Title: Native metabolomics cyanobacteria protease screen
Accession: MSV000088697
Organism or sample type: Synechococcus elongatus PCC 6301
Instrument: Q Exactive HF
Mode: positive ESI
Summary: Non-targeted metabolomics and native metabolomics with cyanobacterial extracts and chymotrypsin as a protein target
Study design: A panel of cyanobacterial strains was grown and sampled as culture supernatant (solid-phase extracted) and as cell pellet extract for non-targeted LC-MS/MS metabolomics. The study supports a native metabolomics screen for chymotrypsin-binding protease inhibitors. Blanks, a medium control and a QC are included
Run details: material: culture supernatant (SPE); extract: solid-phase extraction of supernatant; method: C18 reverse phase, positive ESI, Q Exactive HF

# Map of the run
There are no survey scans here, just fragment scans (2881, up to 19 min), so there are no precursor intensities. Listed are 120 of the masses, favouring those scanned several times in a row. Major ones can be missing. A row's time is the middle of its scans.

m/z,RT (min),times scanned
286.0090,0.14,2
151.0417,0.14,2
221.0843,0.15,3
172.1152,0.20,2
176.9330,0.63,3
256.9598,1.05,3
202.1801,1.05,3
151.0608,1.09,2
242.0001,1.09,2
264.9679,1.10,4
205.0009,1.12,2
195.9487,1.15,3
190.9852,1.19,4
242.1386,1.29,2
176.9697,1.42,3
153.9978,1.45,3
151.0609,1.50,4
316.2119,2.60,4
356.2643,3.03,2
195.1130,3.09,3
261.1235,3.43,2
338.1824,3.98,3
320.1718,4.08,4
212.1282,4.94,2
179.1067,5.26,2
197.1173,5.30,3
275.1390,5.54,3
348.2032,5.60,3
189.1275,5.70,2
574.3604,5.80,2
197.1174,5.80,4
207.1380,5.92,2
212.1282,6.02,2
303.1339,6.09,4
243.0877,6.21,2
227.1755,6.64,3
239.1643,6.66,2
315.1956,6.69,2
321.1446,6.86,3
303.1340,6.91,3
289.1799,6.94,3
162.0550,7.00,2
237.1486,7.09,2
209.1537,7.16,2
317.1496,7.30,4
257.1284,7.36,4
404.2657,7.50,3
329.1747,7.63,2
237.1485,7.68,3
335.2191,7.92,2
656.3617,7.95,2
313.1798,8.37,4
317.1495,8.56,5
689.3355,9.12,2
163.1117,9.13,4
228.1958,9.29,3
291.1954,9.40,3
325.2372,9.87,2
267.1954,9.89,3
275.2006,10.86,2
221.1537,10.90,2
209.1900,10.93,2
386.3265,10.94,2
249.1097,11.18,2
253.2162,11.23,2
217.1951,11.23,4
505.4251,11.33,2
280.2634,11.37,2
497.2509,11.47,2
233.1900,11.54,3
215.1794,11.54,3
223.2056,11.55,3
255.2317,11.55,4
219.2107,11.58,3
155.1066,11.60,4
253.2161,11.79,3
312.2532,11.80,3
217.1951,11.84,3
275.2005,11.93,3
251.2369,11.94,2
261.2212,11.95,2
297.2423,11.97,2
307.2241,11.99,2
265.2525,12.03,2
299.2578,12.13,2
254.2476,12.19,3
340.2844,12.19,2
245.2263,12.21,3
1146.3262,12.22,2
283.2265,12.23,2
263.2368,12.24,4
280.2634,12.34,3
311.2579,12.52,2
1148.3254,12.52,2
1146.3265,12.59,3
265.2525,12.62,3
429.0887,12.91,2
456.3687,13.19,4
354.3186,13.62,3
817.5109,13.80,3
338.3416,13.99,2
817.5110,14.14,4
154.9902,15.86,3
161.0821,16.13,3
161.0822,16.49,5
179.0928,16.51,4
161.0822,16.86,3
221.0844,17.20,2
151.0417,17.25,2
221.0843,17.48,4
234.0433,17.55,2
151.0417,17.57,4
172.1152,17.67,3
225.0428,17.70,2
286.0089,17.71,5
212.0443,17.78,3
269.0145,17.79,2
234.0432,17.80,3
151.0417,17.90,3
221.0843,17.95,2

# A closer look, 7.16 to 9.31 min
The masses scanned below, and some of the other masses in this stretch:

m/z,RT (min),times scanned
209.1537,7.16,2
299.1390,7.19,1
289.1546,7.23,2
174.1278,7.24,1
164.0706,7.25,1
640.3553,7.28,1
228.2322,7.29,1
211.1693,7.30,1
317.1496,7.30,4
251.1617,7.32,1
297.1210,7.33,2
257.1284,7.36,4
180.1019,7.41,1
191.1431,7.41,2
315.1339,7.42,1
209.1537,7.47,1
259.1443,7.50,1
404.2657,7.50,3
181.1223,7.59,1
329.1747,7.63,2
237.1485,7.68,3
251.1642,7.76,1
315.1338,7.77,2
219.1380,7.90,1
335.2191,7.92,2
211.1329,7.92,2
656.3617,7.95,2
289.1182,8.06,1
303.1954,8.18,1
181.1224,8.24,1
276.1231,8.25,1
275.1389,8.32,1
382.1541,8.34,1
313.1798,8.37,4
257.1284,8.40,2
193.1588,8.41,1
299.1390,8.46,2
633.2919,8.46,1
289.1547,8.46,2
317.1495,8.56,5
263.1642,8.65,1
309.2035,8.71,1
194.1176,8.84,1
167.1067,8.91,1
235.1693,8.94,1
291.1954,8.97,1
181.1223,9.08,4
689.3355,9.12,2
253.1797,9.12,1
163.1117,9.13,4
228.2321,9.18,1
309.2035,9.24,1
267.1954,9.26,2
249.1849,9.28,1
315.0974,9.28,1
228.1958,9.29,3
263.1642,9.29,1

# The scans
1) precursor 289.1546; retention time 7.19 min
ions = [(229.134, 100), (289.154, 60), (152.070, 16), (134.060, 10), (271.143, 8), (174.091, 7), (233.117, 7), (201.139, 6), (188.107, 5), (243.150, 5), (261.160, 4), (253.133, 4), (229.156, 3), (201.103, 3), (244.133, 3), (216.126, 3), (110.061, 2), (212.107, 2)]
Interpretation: C16H21N2O3+; most likely C16H20N2O3 as [M+H]+. No structure assigned.
Annotated peaks:
134.060 C8H8NO+
152.070 C8H10NO2+
174.091 C11H12NO+
188.107 C12H14NO+
201.139 C13H17N2+ (C3H4O3 lost)
229.134 C14H17N2O+ (C2H4O2 lost)
233.117 C14H17O3+ (C2H4N2 lost)
243.150 C15H19N2O+ (CH2O2 lost)
289.154 C16H21N2O3+ precursor

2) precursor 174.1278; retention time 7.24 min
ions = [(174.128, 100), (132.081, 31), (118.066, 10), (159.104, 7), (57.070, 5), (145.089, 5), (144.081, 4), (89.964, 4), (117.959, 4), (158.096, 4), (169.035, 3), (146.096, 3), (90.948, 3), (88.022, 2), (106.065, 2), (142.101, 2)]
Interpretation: [M+H]+ of C12H15N; best candidate, uncertain: 2,2,4-Trimethyl-1,2-dihydroquinoline, CC1=CC(C)(C)Nc2ccccc21.
Candidates for C12H15N [M+H]+, with the chance of each:
2,2,4-Trimethyl-1,2-dihydroquinoline, CC1=CC(C)(C)Nc2ccccc21 62%
3-tert-butyl-1H-indole, CC(C)(C)c1c[nH]c2ccccc12 6%
2-tert-butyl-3H-indole, CC(C)(C)C1=Nc2ccccc2C1 4%
other 28%
Annotated peaks:
57.070 C4H9+
106.065 C7H8N+ (C5H8 lost)
118.066 C8H8N+ (C4H8 lost)
132.081 C9H10N+ (C3H6 lost)
144.081 C10H10N+ (C2H6 lost)
145.089 C10H11N+•
146.096 C10H12N+ (C2H4 lost)
158.096 C11H12N+ (CH4 lost)
159.104 C11H13N+•
174.128 C12H16N+ precursor

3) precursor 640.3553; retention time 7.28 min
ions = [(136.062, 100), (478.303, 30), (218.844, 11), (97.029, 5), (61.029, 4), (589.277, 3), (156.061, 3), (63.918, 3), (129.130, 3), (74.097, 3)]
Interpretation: Best ion formula, uncertain: C30H50N5O10+.
Annotated peaks:
61.029 C2H5O2+
97.029 C5H5O2+
136.062 C5H6N5+

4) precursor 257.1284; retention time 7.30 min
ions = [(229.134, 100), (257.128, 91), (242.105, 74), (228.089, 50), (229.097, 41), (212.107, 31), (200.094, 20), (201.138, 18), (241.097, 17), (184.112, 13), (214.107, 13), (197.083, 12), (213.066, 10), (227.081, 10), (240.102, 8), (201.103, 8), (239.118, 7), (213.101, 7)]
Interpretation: The ion is C15H17N2O2+. May be an in-source fragment.
Annotated peaks:
184.112 C13H14N+ (C2H3NO2 lost)
197.083 C13H11NO+•
201.103 C12H13N2O+ (C3H4O lost)
201.138 C13H17N2+ (C2O2 lost)
212.107 C14H14NO+ (CH3NO lost)
213.066 C12H9N2O2+ (C3H8 lost)
227.081 C13H11N2O2+ (C2H6 lost)
229.097 C13H13N2O2+ (C2H4 lost)
229.134 C14H17N2O+ (CO lost)
239.118 C15H15N2O+ (H2O lost)
240.102 C15H14NO2+ (NH3 lost)
241.097 C14H13N2O2+ (CH4 lost)
242.105 C14H14N2O2+•
257.128 C15H17N2O2+ precursor

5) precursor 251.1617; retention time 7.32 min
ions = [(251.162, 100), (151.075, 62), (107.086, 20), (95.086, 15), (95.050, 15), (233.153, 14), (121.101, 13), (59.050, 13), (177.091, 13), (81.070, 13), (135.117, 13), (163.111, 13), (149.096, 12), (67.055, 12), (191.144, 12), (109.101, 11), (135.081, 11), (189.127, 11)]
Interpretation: Losses from the precursor: H2O to 233.153. By mass alone: 109.101 C8H13+, 95.086 C7H11+, 81.070 C6H9+, 67.055 C5H7+, 59.050 C3H7O+. Formula: undetermined. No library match. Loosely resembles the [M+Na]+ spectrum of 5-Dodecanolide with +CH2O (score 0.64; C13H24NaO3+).

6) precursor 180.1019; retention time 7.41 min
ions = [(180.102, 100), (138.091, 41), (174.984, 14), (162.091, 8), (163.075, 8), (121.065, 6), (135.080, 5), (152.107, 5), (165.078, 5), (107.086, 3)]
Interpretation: C10H14NO2+; most likely C10H13NO2 as [M+H]+. No structure assigned.
Candidates for C10H13NO2 [M+H]+, with the chance of each:
4-methyl-1,3,4,6,7,8-hexahydroquinoline-2,5-dione, CC1CC(=O)NC2=C1C(=O)CCC2 16%
7-methyl-1,3,4,6,7,8-hexahydroquinoline-2,5-dione, CC1CC(=O)C2=C(C1)NC(=O)CC2 5%
other 79%
Annotated peaks:
107.086 C8H11+ (C2H3NO2 lost)
121.065 C8H9O+ (C2H5NO lost)
135.080 C9H11O+ (CH3NO lost)
138.091 C8H12NO+ (C2H2O lost)
152.107 C9H14NO+ (CO lost)
162.091 C10H12NO+ (H2O lost)
163.075 C10H11O2+ (NH3 lost)
165.078 C9H11NO2+•
180.102 C10H14NO2+ precursor

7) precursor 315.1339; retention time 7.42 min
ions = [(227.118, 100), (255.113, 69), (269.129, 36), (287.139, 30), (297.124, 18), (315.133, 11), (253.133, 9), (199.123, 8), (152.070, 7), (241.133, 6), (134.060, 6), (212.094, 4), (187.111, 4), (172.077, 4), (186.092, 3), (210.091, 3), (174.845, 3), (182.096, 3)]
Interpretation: Tentatively C=CC1=C(C)C(=O)NC1=Cc1[nH]c(C=O)c(CCC(=O)O)c1C or a related isomer (C17H18N2O4, [M+H]+). Class: Tetrapyrroles and derivatives.
Candidates for C17H18N2O4 [M+H]+, with the chance of each:
C=CC1=C(C)C(=O)NC1=Cc1[nH]c(C=O)c(CCC(=O)O)c1C 31%
C=CC1=C(C)C(=Cc2[nH]c(C=O)c(CCC(=O)O)c2C)NC1=O 23%
other 46%
Annotated peaks:
134.060 C8H8NO+
152.070 C8H10NO2+
172.077 C11H10NO+
199.123 C13H15N2+
227.118 C14H15N2O+ (C3H4O3 lost)
253.133 C16H17N2O+ (CH2O3 lost)
255.113 C15H15N2O2+ (C2H4O2 lost)
269.129 C16H17N2O2+ (CH2O2 lost)
287.139 C16H19N2O3+ (CO lost)
297.124 C17H17N2O3+ (H2O lost)
315.133 C17H19N2O4+ precursor

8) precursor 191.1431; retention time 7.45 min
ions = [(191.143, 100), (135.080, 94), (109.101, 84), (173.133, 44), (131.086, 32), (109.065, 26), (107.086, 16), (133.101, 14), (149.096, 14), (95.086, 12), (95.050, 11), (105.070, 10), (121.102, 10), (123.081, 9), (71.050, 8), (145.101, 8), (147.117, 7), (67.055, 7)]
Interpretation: The ion is C13H19O+.
Annotated peaks:
67.055 C5H7+
71.050 C4H7O+
95.050 C6H7O+ (C7H12 lost)
95.086 C7H11+ (C6H8O lost)
105.070 C8H9+ (C5H10O lost)
107.086 C8H11+ (C5H8O lost)
109.065 C7H9O+ (C6H10 lost)
109.101 C8H13+ (C5H6O lost)
121.102 C9H13+ (C4H6O lost)
123.081 C8H11O+ (C5H8 lost)
131.086 C10H11+ (C3H8O lost)
133.101 C10H13+ (C3H6O lost)
135.080 C9H11O+ (C4H8 lost)
145.101 C11H13+ (C2H6O lost)
147.117 C11H15+ (C2H4O lost)
149.096 C10H13O+ (C3H6 lost)
173.133 C13H17+ (H2O lost)
191.143 C13H19O+ precursor

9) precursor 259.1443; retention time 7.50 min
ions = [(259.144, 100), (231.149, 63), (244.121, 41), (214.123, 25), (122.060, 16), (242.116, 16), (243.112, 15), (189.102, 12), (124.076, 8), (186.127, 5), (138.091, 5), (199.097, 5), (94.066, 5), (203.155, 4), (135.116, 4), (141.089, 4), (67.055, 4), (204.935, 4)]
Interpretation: C15H19N2O2+; most likely C15H18N2O2 as [M+H]+. No structure assigned.
Annotated peaks:
67.055 C5H7+
94.066 C6H8N+
122.060 C7H8NO+
124.076 C7H10NO+
138.091 C8H12NO+
203.155 C13H19N2+ (C2O2 lost)
214.123 C14H16NO+ (CH3NO lost)
231.149 C14H19N2O+ (CO lost)
244.121 C14H16N2O2+•
259.144 C15H19N2O2+ precursor

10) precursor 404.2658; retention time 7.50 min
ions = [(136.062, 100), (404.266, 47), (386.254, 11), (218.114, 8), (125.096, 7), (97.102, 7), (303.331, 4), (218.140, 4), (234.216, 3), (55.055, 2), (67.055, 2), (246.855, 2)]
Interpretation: C21H34N5O3+; most likely C21H33N5O3 as [M+H]+. No structure assigned. Class: Imidazopyrimidines.
Candidates for C21H33N5O3 [M+H]+, with the chance of each:
O=C(O)CCCCCCCCCCCCCCC(=O)Nc1ncnc2nc[nH]c12 (in silico) 23%
other 77%
Annotated peaks:
97.102 C7H13+
125.096 C8H13O+
136.062 C5H6N5+
218.140 C11H16N5+
404.266 C21H34N5O3+ precursor

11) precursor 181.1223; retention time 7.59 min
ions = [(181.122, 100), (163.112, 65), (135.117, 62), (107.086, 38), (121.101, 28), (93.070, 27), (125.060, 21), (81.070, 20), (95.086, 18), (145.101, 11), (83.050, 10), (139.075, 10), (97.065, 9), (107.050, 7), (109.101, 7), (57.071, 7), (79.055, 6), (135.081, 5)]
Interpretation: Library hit: Dihydroactinidiolide; C11H16O2; [M+H]+; CC1(C)CCCC2(C)OC(=O)C=C12. (Organoheterocyclic compounds > Benzofurans).
Annotated peaks:
57.071 C4H9+
79.055 C6H7+
81.070 C6H9+
93.070 C7H9+ (C4H8O2 lost)
95.086 C7H11+ (C4H6O2 lost)
97.065 C6H9O+ (C5H8O lost)
107.050 C7H7O+ (C4H10O lost)
107.086 C8H11+ (C3H6O2 lost)
109.101 C8H13+ (C3H4O2 lost)
121.101 C9H13+ (C2H4O2 lost)
125.060 C7H9O2+ (C4H8 lost)
135.117 C10H15+ (CH2O2 lost)
139.075 C8H11O2+ (C3H6 lost)
145.101 C11H13+ (2 H2O lost)
163.112 C11H15O+ (H2O lost)
181.122 C11H17O2+ precursor

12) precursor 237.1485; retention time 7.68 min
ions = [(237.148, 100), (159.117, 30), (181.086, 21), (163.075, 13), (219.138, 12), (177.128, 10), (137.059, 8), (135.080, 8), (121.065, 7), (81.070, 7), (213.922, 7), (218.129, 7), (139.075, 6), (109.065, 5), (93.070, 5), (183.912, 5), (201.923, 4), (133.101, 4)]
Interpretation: C14H21O3+; most likely C14H20O3 as [M+H]+. No structure assigned.
Annotated peaks:
81.070 C6H9+
93.070 C7H9+
109.065 C7H9O+
121.065 C8H9O+
133.101 C10H13+
135.080 C9H11O+
137.059 C8H9O2+
139.075 C8H11O2+ (C6H10O lost)
159.117 C12H15+ (C2H6O3 lost)
163.075 C10H11O2+ (C4H10O lost)
177.128 C12H17O+ (C2H4O2 lost)
181.086 C10H13O3+ (C4H8 lost)
219.138 C14H19O2+ (H2O lost)
237.148 C14H21O3+ precursor

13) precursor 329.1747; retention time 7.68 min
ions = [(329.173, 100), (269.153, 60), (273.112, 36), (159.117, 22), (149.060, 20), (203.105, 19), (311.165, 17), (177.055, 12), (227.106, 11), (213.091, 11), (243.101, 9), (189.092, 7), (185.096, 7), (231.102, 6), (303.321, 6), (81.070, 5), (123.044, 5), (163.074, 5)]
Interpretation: Losses from the precursor: H2O to 311.165, C4H8 to 273.112. By mass alone: 159.117 C12H15+, 123.044 C7H7O2+, 81.070 C6H9+. Formula: undetermined. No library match.

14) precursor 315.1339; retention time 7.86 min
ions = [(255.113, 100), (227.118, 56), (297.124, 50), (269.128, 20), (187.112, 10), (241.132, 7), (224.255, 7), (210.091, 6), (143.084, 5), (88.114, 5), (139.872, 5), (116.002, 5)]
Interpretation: C17H19N2O4+; most likely C17H18N2O4 as [M+H]+. No structure assigned.
Annotated peaks:
187.112 C13H15O+
210.091 C14H12NO+
227.118 C14H15N2O+ (C3H4O3 lost)
269.128 C16H17N2O2+ (CH2O2 lost)
297.124 C17H17N2O3+ (H2O lost)

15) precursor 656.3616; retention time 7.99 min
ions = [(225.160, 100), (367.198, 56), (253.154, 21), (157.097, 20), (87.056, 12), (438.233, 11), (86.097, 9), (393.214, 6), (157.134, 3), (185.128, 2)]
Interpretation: By mass alone: 87.056 C3H7N2O+, 86.097 C5H12N+. Formula: undetermined. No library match.

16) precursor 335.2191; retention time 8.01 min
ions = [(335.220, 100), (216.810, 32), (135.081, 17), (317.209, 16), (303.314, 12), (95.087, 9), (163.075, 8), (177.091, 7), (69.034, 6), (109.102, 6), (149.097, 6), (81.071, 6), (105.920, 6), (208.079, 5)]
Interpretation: Best ion formula, uncertain: C18H32NaO4+. This spectrum alone may not be enough to confirm it.
Candidates for C18H32O4 [M+Na]+, with the chance of each:
9-hydroxy-9-[(1E,3Z)-nona-1,3-dienoxy]nonanoic acid, CCCCCC=CC=COC(O)CCCCCCCC(=O)O 5%
other 95%
Annotated peaks:
69.034 C4H5O+
81.071 C6H9+
95.087 C7H11+
109.102 C8H13+
135.081 C9H11O+
149.097 C10H13O+
177.091 C11H13O2+
317.209 C18H30NaO3+ (H2O lost)
335.220 C18H32NaO4+ precursor

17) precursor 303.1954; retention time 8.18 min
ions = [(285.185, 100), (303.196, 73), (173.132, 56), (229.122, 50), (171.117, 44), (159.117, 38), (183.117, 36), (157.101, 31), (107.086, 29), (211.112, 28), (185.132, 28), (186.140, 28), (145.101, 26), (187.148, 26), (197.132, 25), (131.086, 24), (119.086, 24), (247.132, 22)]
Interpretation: The ion is C19H27O3+.
Annotated peaks:
107.086 C8H11+
119.086 C9H11+
131.086 C10H11+
145.101 C11H13+
157.101 C12H13+
159.117 C12H15+
171.117 C13H15+
173.132 C13H17+
183.117 C14H15+
185.132 C14H17+
186.140 C14H18+•
187.148 C14H19+
197.132 C15H17+
229.122 C15H17O2+ (C4H10O lost)
303.196 C19H27O3+ precursor

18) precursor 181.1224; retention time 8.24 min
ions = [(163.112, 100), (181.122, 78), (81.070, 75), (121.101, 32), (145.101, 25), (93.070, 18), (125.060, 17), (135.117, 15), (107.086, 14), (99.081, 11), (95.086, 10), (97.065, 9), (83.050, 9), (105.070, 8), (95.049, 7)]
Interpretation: [M+H]+ of C11H16O2, probably Dihydroactinidiolide, CC1(C)CCCC2(C)OC(=O)C=C12. Class: Benzofurans.
Candidates for C11H16O2 [M+H]+, with the chance of each:
Dihydroactinidiolide, CC1(C)CCCC2(C)OC(=O)C=C12 79%
other 21%
Annotated peaks:
81.070 C6H9+
83.050 C5H7O+ (C6H10O lost)
93.070 C7H9+ (C4H8O2 lost)
95.049 C6H7O+ (C5H10O lost)
95.086 C7H11+ (C4H6O2 lost)
97.065 C6H9O+ (C5H8O lost)
99.081 C6H11O+ (C5H6O lost)
105.070 C8H9+ (C3H8O2 lost)
107.086 C8H11+ (C3H6O2 lost)
121.101 C9H13+ (C2H4O2 lost)
125.060 C7H9O2+ (C4H8 lost)
135.117 C10H15+ (CH2O2 lost)
145.101 C11H13+ (2 H2O lost)
163.112 C11H15O+ (H2O lost)
181.122 C11H17O2+ precursor

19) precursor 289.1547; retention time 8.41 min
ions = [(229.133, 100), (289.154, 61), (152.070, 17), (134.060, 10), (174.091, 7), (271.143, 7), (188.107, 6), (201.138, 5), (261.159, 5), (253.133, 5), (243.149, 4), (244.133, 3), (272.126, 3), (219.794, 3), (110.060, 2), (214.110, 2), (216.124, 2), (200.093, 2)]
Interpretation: C16H21N2O3+; most likely C16H20N2O3 as [M+H]+. No structure assigned.
Annotated peaks:
134.060 C8H8NO+
152.070 C8H10NO2+
174.091 C11H12NO+
188.107 C12H14NO+
229.133 C14H17N2O+ (C2H4O2 lost)
289.154 C16H21N2O3+ precursor

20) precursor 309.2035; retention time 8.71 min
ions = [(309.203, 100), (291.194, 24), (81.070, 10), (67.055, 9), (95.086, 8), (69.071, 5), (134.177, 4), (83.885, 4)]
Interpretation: Best ion formula, uncertain: C16H30NaO4+.
Annotated peaks:
67.055 C5H7+
69.071 C5H9+
81.070 C6H9+
95.086 C7H11+
291.194 C16H28NaO3+ (H2O lost)
309.203 C16H30NaO4+ precursor

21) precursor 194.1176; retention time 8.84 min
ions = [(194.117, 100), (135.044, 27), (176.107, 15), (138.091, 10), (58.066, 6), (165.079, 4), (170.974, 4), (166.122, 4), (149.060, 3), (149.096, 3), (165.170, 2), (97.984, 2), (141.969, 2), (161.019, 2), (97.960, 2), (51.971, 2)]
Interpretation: C11H16NO2+; most likely C11H15NO2 as [M+H]+. No structure assigned.
Annotated peaks:
58.066 C3H8N+
135.044 C8H7O2+ (C3H9N lost)
138.091 C8H12NO+ (C3H4O lost)
149.060 C9H9O2+ (C2H7N lost)
149.096 C10H13O+ (CH3NO lost)
165.079 C9H11NO2+•
166.122 C10H16NO+ (CO lost)
176.107 C11H14NO+ (H2O lost)
194.117 C11H16NO2+ precursor

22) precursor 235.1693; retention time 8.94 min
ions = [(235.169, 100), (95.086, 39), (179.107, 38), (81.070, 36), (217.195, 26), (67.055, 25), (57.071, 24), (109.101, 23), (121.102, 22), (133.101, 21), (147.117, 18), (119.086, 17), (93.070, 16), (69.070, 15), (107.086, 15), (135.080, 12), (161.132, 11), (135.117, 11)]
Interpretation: C15H23O2+; most likely C15H22O2 as [M+H]+. No structure assigned.
Annotated peaks:
57.071 C4H9+
67.055 C5H7+
69.070 C5H9+
81.070 C6H9+
93.070 C7H9+
95.086 C7H11+
107.086 C8H11+
109.101 C8H13+
119.086 C9H11+
121.102 C9H13+
133.101 C10H13+
135.080 C9H11O+
135.117 C10H15+
147.117 C11H15+ (C4H8O2 lost)
161.132 C12H17+ (C3H6O2 lost)
179.107 C11H15O2+ (C4H8 lost)
235.169 C15H23O2+ precursor

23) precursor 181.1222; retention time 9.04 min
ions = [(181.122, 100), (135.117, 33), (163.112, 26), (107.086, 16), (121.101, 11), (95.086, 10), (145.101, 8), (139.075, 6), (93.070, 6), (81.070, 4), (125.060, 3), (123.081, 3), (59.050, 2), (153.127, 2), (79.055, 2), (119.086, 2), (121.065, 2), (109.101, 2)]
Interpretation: [M+H]+ of C11H16O2, probably Dihydroactinidiolide, CC1(C)CCCC2(C)OC(=O)C=C12. Class: Benzofurans.
Candidates for C11H16O2 [M+H]+, with the chance of each:
Dihydroactinidiolide, CC1(C)CCCC2(C)OC(=O)C=C12 84%
other 16%
Annotated peaks:
59.050 C3H7O+
79.055 C6H7+
81.070 C6H9+
93.070 C7H9+ (C4H8O2 lost)
95.086 C7H11+ (C4H6O2 lost)
107.086 C8H11+ (C3H6O2 lost)
109.101 C8H13+ (C3H4O2 lost)
119.086 C9H11+ (C2H6O2 lost)
121.065 C8H9O+ (C3H8O lost)
121.101 C9H13+ (C2H4O2 lost)
123.081 C8H11O+ (C3H6O lost)
125.060 C7H9O2+ (C4H8 lost)
135.117 C10H15+ (CH2O2 lost)
139.075 C8H11O2+ (C3H6 lost)
145.101 C11H13+ (2 H2O lost)
153.127 C10H17O+ (CO lost)
163.112 C11H15O+ (H2O lost)
181.122 C11H17O2+ precursor

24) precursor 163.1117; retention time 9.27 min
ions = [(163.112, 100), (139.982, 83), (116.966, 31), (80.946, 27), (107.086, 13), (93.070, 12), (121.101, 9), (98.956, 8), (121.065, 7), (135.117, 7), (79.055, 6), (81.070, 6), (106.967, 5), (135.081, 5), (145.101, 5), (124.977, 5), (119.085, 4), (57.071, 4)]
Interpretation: Best ion formula, uncertain: C11H15O+. Some main peaks are unassigned, so the spectrum may be mixed.

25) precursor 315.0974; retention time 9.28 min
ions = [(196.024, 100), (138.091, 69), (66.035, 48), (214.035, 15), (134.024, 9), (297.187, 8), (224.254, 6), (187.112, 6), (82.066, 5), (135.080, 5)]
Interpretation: By mass alone: 82.066 C5H8N+, 66.035 C4H4N+. Formula: undetermined. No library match.

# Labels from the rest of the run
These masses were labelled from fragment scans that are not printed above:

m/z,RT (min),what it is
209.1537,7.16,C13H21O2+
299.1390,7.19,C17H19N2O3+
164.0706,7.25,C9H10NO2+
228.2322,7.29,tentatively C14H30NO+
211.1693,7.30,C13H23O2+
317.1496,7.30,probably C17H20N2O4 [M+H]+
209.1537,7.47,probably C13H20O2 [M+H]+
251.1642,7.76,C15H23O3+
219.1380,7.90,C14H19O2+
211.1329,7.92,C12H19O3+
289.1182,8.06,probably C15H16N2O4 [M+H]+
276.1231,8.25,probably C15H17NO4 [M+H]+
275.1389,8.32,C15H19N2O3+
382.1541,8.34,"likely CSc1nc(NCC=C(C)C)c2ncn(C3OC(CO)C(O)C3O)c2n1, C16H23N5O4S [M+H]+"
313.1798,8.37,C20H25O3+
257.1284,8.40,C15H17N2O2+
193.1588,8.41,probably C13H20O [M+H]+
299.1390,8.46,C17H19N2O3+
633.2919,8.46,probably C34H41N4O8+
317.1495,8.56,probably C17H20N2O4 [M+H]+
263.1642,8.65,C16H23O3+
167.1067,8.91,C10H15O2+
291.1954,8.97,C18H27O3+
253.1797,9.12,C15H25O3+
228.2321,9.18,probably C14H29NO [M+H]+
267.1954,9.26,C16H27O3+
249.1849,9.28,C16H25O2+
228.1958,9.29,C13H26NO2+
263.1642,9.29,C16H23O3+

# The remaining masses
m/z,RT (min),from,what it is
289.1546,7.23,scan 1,probably C16H20N2O3 [M+H]+
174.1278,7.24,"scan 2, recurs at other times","tentatively 2,2,4-Trimethyl-1,2-dihydroquinoline, C12H15N [M+H]+, usually a lab contaminant (perhaps background, or a peak's tail)"
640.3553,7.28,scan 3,tentatively C30H50N5O10+
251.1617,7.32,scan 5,no label
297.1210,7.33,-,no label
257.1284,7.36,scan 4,C15H17N2O2+
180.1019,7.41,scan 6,probably C10H13NO2 [M+H]+
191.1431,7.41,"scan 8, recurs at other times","C13H19O+ (perhaps background, or a peak's tail)"
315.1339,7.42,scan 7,"tentatively C=CC1=C(C)C(=O)NC1=Cc1[nH]c(C=O)c(CCC(=O)O)c1C or an isomer, C17H18N2O4 [M+H]+"
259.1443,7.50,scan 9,probably C15H18N2O2 [M+H]+
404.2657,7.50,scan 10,probably C21H33N5O3 [M+H]+
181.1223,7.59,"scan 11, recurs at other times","putatively Dihydroactinidiolide, C11H16O2 [M+H]+ (perhaps background, or a peak's tail)"
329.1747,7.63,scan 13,no label
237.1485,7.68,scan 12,probably C14H20O3 [M+H]+
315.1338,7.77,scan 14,probably C17H18N2O4 [M+H]+
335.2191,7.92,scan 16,tentatively C18H32NaO4+
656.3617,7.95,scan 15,no label
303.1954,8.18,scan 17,C19H27O3+
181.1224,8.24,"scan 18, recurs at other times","likely Dihydroactinidiolide, C11H16O2 [M+H]+ (perhaps background, or a peak's tail)"
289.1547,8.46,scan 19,probably C16H20N2O3 [M+H]+
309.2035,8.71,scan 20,tentatively C16H30NaO4+
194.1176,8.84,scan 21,probably C11H15NO2 [M+H]+
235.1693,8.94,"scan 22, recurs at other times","probably C15H22O2 [M+H]+ (perhaps background, or a peak's tail)"
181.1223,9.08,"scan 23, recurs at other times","likely Dihydroactinidiolide, C11H16O2 [M+H]+ (perhaps background, or a peak's tail)"
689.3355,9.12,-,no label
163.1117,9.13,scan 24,tentatively C11H15O+ (the spectrum may be mixed)
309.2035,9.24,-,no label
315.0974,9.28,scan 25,no label